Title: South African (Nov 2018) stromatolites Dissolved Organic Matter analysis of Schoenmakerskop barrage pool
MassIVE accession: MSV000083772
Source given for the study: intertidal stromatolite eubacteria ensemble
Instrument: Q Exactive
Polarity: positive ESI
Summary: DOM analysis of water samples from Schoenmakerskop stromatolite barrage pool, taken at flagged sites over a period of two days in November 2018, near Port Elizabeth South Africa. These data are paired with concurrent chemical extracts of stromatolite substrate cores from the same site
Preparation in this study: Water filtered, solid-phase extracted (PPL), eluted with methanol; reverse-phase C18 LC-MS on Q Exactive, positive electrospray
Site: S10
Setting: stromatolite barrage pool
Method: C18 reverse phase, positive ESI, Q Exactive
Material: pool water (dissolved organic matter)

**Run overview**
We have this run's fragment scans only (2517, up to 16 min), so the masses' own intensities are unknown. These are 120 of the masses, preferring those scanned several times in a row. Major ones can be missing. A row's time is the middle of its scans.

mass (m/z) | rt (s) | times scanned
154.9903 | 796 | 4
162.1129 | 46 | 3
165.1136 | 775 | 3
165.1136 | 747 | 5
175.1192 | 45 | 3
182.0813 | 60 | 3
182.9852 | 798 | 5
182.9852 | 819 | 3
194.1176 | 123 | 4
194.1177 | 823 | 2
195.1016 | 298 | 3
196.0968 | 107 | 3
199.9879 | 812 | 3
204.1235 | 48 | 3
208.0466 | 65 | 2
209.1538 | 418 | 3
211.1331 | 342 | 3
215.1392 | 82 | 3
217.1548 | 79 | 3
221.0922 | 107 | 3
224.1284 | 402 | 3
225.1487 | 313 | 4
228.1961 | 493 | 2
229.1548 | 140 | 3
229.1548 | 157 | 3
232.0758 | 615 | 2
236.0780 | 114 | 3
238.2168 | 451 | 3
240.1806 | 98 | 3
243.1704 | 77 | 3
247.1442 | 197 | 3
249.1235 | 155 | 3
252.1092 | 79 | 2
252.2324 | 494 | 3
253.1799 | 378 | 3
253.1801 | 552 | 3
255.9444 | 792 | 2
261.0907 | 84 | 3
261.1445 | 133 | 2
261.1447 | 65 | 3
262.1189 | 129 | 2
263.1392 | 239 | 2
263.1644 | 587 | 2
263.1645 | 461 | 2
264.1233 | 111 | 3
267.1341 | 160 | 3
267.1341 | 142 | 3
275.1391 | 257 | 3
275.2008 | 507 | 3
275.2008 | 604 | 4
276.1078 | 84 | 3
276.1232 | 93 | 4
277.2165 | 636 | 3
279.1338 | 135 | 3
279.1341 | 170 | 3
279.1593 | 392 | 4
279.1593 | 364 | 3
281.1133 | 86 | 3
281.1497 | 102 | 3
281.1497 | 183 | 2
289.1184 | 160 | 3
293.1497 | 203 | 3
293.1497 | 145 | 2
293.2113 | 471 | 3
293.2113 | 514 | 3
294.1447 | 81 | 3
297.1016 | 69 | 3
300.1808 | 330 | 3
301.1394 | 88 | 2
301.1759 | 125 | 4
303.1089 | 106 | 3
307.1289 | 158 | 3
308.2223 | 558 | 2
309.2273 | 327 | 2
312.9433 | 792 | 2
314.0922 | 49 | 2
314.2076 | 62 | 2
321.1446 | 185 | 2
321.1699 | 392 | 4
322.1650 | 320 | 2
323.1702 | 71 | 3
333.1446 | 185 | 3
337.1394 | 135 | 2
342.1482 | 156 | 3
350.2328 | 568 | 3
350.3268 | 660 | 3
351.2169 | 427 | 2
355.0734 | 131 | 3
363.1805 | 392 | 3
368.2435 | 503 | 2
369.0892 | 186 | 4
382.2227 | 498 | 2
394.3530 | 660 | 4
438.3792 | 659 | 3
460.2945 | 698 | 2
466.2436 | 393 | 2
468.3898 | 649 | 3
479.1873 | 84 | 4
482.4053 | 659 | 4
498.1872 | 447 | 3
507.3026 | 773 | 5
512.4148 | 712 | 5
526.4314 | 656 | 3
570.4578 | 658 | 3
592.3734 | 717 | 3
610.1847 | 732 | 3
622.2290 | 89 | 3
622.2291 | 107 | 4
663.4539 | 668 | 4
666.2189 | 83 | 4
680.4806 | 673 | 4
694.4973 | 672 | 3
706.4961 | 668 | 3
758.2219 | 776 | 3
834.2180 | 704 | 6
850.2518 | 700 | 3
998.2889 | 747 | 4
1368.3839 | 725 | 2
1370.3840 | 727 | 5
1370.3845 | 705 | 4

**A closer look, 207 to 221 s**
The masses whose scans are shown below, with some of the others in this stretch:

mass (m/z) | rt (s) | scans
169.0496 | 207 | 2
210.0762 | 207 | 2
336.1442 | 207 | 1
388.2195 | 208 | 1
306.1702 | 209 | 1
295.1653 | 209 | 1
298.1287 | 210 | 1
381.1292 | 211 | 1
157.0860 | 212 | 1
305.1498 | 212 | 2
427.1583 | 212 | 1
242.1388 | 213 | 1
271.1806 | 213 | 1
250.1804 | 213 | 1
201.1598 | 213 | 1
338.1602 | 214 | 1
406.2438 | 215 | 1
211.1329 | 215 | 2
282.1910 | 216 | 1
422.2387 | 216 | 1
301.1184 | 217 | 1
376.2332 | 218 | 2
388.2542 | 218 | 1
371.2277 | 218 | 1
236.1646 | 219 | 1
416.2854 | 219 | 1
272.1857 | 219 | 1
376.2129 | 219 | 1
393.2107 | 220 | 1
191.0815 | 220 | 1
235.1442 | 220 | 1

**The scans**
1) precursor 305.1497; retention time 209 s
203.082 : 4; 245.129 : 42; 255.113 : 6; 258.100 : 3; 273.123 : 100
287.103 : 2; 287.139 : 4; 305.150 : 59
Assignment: Likely formula C16H20N2O4 ([M+H]+, ion C16H21N2O4+). Estimated probability 0.95.
Structure candidates for C16H20N2O4 [M+H]+, most likely first: Tomaymycin, CC=C1CC2C(OC)Nc3cc(O)c(OC)cc3C(=O)N2C1, p=0.39; something else, p=0.61
Assigned peaks: 305.150 C16H21N2O4+ precursor; 273.123 C15H17N2O3+; 255.113 C15H15N2O2+; 245.129 C14H17N2O2+

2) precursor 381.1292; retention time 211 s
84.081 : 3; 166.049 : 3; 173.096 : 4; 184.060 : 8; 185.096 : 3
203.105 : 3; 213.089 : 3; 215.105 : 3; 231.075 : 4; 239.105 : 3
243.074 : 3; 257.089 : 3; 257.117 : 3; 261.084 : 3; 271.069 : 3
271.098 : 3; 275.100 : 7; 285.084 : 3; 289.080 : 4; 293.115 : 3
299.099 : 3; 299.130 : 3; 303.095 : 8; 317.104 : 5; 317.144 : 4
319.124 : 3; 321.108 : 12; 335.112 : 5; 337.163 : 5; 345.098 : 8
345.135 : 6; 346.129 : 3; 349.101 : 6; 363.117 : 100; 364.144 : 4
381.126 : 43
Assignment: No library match. Tentative formulas, best first: C18H22FN2O4S+, score 0.15. Mass differences fit C2H4O2 to 321.108.

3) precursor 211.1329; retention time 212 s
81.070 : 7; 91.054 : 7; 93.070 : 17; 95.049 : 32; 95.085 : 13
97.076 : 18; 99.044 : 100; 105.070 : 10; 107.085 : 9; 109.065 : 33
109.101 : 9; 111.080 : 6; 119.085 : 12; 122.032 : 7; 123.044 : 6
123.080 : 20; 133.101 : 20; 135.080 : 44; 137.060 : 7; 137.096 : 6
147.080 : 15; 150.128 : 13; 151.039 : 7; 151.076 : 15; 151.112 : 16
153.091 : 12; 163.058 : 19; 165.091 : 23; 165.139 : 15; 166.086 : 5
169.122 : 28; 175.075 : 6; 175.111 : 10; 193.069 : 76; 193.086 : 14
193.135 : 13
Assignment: The ion is C12H19O3+. Estimated probability 1.00.
Assigned peaks: 175.111 C12H15O+; 169.122 C10H17O2+; 165.091 C10H13O2+; 153.091 C9H13O2+; 151.112 C10H15O+; 151.076 C9H11O2+; 147.080 C10H11O+; 137.096 C9H13O+; 137.060 C8H9O2+; 135.080 C9H11O+; 133.101 C10H13+; 123.080 C8H11O+; 123.044 C7H7O2+; 119.085 C9H11+; 111.080 C7H11O+; 109.101 C8H13+; 109.065 C7H9O+; 107.085 C8H11+; 105.070 C8H9+; 99.044 C5H7O2+; 95.085 C7H11+; 95.049 C6H7O+; 93.070 C7H9+; 91.054 C7H7+; 81.070 C6H9+

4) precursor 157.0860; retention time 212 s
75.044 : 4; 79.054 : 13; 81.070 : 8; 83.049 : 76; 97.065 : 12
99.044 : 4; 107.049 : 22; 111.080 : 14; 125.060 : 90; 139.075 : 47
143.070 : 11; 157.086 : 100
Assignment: The ion is C8H13O3+. Estimated probability 1.00.
Assigned peaks: 157.086 C8H13O3+ precursor; 143.070 C7H11O3+; 139.075 C8H11O2+; 125.060 C7H9O2+; 111.080 C7H11O+; 107.049 C7H7O+; 99.044 C5H7O2+; 97.065 C6H9O+; 83.049 C5H7O+; 81.070 C6H9+; 79.054 C6H7+; 75.044 C3H7O2+

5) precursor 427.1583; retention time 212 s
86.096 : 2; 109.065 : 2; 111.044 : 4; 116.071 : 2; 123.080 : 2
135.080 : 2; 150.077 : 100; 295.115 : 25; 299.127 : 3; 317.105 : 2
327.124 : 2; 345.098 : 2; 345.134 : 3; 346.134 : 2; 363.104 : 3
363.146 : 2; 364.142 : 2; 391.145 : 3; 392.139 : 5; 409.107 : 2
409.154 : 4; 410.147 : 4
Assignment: [M+H]+ of C16H22N6O8; best candidate, uncertain: CC(O)C(NC(=O)N(C)c1ncnc2c1ncn2C1OC(CO)C(O)C1O)C(=O)O. Estimated probability 0.61.
Structure candidates for C16H22N6O8 [M+H]+, most likely first: CC(O)C(NC(=O)N(C)c1ncnc2c1ncn2C1OC(CO)C(O)C1O)C(=O)O, p=0.61; something else, p=0.39
Assigned peaks: 295.115 C11H15N6O4+; 150.077 C6H8N5+

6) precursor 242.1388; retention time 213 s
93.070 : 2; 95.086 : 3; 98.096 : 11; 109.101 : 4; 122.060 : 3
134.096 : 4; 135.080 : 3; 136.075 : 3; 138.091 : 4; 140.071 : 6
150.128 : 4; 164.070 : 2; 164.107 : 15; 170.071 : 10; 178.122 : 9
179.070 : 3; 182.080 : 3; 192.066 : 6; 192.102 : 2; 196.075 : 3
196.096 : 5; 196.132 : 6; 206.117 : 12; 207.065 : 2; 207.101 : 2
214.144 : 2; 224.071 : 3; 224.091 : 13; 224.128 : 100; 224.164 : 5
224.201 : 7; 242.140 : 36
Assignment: Likely formula C12H19NO4 ([M+H]+, ion C12H20NO4+). Estimated probability 0.85.
Assigned peaks: 242.140 C12H20NO4+ precursor; 224.128 C12H18NO3+; 206.117 C12H16NO2+; 196.096 C10H14NO3+; 178.122 C11H16NO+; 164.107 C10H14NO+; 140.071 C7H10NO2+; 98.096 C6H12N+

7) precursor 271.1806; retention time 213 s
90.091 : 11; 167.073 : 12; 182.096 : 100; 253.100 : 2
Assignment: Likely Doxylamine, CN(C)CCOC(C)(c1ccccc1)c1ccccn1 (C17H22N2O, [M+H]+). Estimated probability 0.87. Likely class: Benzene and substituted derivatives.
Structure candidates for C17H22N2O [M+H]+, most likely first: Doxylamine, CN(C)CCOC(C)(c1ccccc1)c1ccccn1, p=0.87; something else, p=0.13
Assigned peaks: 182.096 C13H12N+ from *C(C)(c1ccccc1)c1ccccn1; 167.073 C12H9N+•; 90.091 C4H12NO+ from *OCCN(C)C

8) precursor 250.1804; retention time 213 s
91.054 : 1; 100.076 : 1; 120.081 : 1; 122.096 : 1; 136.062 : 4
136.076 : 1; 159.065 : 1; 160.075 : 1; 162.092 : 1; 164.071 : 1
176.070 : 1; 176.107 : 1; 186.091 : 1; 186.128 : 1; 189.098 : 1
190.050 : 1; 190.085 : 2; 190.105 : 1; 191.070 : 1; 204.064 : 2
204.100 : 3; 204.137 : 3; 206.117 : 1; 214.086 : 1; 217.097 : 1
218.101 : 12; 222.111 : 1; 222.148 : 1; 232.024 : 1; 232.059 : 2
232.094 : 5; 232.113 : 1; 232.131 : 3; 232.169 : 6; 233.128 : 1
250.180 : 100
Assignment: Tentative composition C15H24NO2+.

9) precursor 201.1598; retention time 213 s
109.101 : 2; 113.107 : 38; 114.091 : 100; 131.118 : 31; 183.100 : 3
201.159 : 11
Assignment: Likely formula C10H20N2O2 ([M+H]+, ion C10H21N2O2+). Estimated probability 0.98.
Assigned peaks: 201.159 C10H21N2O2+ precursor; 131.118 C6H15N2O+; 114.091 C6H12NO+; 113.107 C6H13N2+

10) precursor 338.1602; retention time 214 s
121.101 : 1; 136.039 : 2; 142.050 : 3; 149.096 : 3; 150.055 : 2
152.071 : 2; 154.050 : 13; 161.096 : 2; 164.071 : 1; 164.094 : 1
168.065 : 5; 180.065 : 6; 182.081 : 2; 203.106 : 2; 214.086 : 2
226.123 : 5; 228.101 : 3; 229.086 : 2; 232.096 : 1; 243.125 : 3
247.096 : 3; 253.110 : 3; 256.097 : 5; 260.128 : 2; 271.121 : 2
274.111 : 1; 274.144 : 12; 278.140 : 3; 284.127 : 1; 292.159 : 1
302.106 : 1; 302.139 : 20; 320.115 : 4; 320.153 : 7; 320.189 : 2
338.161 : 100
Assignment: Likely formula C17H23NO6 ([M+H]+, ion C17H24NO6+). Estimated probability 0.88.
Assigned peaks: 338.161 C17H24NO6+ precursor; 302.139 C17H20NO4+; 278.140 C15H20NO4+; 274.144 C16H20NO3+; 271.121 C16H17NO3+•; 260.128 C15H18NO3+; 256.097 C15H14NO3+; 253.110 C16H15NO2+•; 247.096 C14H15O4+; 243.125 C15H17NO2+•; 232.096 C13H14NO3+; 229.086 C14H13O3+; 228.101 C14H14NO2+; 226.123 C15H16NO+; 203.106 C13H15O2+; 182.081 C9H12NO3+; 180.065 C9H10NO3+; 168.065 C8H10NO3+; 164.071 C9H10NO2+; 161.096 C11H13O+; 154.050 C7H8NO3+; 152.071 C8H10NO2+; 150.055 C8H8NO2+; 149.096 C10H13O+; 142.050 C6H8NO3+; 136.039 C7H6NO2+

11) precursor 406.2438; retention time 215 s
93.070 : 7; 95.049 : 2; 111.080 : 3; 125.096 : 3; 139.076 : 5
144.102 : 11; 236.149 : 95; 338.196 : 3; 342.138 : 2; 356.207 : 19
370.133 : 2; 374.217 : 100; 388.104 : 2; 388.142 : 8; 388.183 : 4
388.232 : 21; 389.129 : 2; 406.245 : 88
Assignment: Tentative composition C19H36NO8+. Estimated probability 0.88.
Assigned peaks: 406.245 C19H36NO8+ precursor; 388.232 C19H34NO7+; 374.217 C18H32NO7+; 356.207 C18H30NO6+; 236.149 C10H22NO5+; 144.102 C7H14NO2+; 139.076 C8H11O2+; 93.070 C7H9+

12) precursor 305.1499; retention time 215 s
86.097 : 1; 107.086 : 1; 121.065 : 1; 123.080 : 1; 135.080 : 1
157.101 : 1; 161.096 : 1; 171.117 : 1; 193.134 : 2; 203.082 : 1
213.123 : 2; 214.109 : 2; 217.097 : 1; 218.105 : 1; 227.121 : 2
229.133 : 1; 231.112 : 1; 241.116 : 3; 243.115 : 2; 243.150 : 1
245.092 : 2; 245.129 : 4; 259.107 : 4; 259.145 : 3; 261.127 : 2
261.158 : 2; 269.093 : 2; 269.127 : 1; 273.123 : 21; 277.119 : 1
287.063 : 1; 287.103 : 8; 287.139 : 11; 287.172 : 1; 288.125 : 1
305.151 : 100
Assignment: The ion is C16H21N2O4+. Estimated probability 0.99.
Assigned peaks: 305.151 C16H21N2O4+ precursor; 287.139 C16H19N2O3+; 273.123 C15H17N2O3+; 259.107 C14H15N2O3+; 245.129 C14H17N2O2+; 245.092 C13H13N2O3+; 243.150 C15H19N2O+; 231.112 C13H15N2O2+; 229.133 C14H17N2O+; 217.097 C12H13N2O2+; 213.123 C10H17N2O3+; 203.082 C11H11N2O2+; 193.134 C11H17N2O+; 171.117 C13H15+; 161.096 C11H13O+; 157.101 C12H13+; 135.080 C9H11O+; 123.080 C8H11O+; 121.065 C8H9O+; 107.086 C8H11+; 86.097 C5H12N+

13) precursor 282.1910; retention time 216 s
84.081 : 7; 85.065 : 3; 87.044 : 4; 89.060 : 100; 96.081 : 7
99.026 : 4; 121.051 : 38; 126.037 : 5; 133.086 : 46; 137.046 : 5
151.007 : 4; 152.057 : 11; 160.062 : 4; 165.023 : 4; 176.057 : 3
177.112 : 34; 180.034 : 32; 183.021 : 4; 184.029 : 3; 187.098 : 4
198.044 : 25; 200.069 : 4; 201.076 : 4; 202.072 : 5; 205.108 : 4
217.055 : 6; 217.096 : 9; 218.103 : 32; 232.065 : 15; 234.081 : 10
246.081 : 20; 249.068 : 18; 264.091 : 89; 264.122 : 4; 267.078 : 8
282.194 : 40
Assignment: Tentative composition C12H28NO6+.

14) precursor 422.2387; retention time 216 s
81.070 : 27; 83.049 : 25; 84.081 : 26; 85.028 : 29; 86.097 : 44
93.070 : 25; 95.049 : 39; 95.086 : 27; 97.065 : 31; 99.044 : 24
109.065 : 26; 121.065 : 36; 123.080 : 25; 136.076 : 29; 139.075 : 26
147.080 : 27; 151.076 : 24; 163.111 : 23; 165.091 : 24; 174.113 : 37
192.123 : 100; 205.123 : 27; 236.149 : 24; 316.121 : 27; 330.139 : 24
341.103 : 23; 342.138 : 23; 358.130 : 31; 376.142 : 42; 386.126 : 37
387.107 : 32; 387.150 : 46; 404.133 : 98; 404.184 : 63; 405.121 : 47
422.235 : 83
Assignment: Likely formula C19H35NO9 ([M+H]+, ion C19H36NO9+). This scan alone may not settle the call. Estimated probability 0.79.
Assigned peaks: 422.235 C19H36NO9+ precursor; 236.149 C10H22NO5+; 205.123 C13H17O2+; 192.123 C8H18NO4+; 174.113 C8H16NO3+; 165.091 C10H13O2+; 163.111 C11H15O+; 151.076 C9H11O2+; 147.080 C10H11O+; 139.075 C8H11O2+; 136.076 C8H10NO+; 123.080 C8H11O+; 121.065 C8H9O+; 109.065 C7H9O+; 99.044 C5H7O2+; 97.065 C6H9O+; 95.086 C7H11+; 95.049 C6H7O+; 93.070 C7H9+; 86.097 C5H12N+; 85.028 C4H5O2+; 84.081 C5H10N+; 83.049 C5H7O+; 81.070 C6H9+

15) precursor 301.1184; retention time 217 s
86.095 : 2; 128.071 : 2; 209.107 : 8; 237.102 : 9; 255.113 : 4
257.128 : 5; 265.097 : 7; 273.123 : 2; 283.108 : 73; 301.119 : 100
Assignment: Likely formula C16H16N2O4 ([M+H]+, ion C16H17N2O4+). Estimated probability 0.87.
Structure candidates for C16H16N2O4 [M+H]+, most likely first: O=C(O)CCc1ccnc(-c2cc(CCC(=O)O)ccn2)c1, p=0.06; Nc1ccc(-c2ccc(N)c(CC(=O)O)c2)cc1CC(=O)O, p=0.04; something else, p=0.90
Assigned peaks: 301.119 C16H17N2O4+ precursor; 283.108 C16H15N2O3+; 265.097 C16H13N2O2+; 257.128 C15H17N2O2+; 255.113 C15H15N2O2+; 237.102 C15H13N2O+; 209.107 C14H13N2+

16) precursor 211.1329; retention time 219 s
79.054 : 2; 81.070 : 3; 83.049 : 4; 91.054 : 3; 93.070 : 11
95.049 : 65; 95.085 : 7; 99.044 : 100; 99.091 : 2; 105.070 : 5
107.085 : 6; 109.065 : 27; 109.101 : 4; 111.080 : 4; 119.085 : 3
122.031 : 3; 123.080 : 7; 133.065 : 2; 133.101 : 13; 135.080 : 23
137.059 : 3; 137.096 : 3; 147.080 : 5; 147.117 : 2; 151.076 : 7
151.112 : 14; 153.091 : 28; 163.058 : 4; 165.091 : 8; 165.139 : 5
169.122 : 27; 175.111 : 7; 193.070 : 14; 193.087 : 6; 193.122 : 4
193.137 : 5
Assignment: The ion is C12H19O3+. Estimated probability 1.00.
Assigned peaks: 175.111 C12H15O+; 169.122 C10H17O2+; 165.091 C10H13O2+; 153.091 C9H13O2+; 151.112 C10H15O+; 151.076 C9H11O2+; 147.080 C10H11O+; 135.080 C9H11O+; 133.101 C10H13+; 123.080 C8H11O+; 111.080 C7H11O+; 109.101 C8H13+; 109.065 C7H9O+; 107.085 C8H11+; 105.070 C8H9+; 99.044 C5H7O2+; 95.085 C7H11+; 95.049 C6H7O+; 93.070 C7H9+

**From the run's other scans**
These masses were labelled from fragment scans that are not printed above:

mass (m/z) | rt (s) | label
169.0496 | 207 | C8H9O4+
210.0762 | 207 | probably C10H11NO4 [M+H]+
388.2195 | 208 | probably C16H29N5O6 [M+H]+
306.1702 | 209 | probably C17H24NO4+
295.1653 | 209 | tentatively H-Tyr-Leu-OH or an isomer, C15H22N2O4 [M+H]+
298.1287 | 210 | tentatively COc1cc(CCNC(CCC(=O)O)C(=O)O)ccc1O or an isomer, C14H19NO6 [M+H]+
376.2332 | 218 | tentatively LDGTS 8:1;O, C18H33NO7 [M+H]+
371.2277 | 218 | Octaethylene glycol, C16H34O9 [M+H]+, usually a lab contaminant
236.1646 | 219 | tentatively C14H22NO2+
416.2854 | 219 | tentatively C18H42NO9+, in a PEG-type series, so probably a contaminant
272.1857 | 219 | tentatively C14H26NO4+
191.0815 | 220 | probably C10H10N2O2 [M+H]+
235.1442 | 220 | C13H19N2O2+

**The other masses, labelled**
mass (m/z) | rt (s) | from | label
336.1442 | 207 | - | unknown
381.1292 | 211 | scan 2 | unknown
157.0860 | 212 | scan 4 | C8H13O3+
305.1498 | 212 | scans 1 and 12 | probably C16H20N2O4 [M+H]+
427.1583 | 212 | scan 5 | tentatively CC(O)C(NC(=O)N(C)c1ncnc2c1ncn2C1OC(CO)C(O)C1O)C(=O)O, C16H22N6O8 [M+H]+
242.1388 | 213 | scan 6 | probably C12H19NO4 [M+H]+
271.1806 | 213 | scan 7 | likely Doxylamine, C17H22N2O [M+H]+
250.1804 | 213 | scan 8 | tentatively C15H24NO2+
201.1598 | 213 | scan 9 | probably C10H20N2O2 [M+H]+
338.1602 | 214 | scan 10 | probably C17H23NO6 [M+H]+
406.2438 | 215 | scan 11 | tentatively C19H36NO8+
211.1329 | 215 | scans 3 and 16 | C12H19O3+
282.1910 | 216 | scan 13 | tentatively C12H28NO6+
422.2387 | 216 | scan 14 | probably C19H35NO9 [M+H]+
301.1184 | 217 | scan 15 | probably C16H16N2O4 [M+H]+
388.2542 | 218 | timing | probably [M+NH4]+ of the molecule that gives 371.2277 (Octaethylene glycol), usually a lab contaminant
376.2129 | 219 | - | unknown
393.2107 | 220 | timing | probably [M+Na]+ of the molecule that gives 371.2277 (Octaethylene glycol), usually a lab contaminant

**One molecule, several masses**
- At 218 s, 3 masses probably come from one molecule, Octaethylene glycol (C16H34O9), usually a lab contaminant: 371.2277 [M+H]+, 393.2107 [M+Na]+ and 388.2542 [M+NH4]+.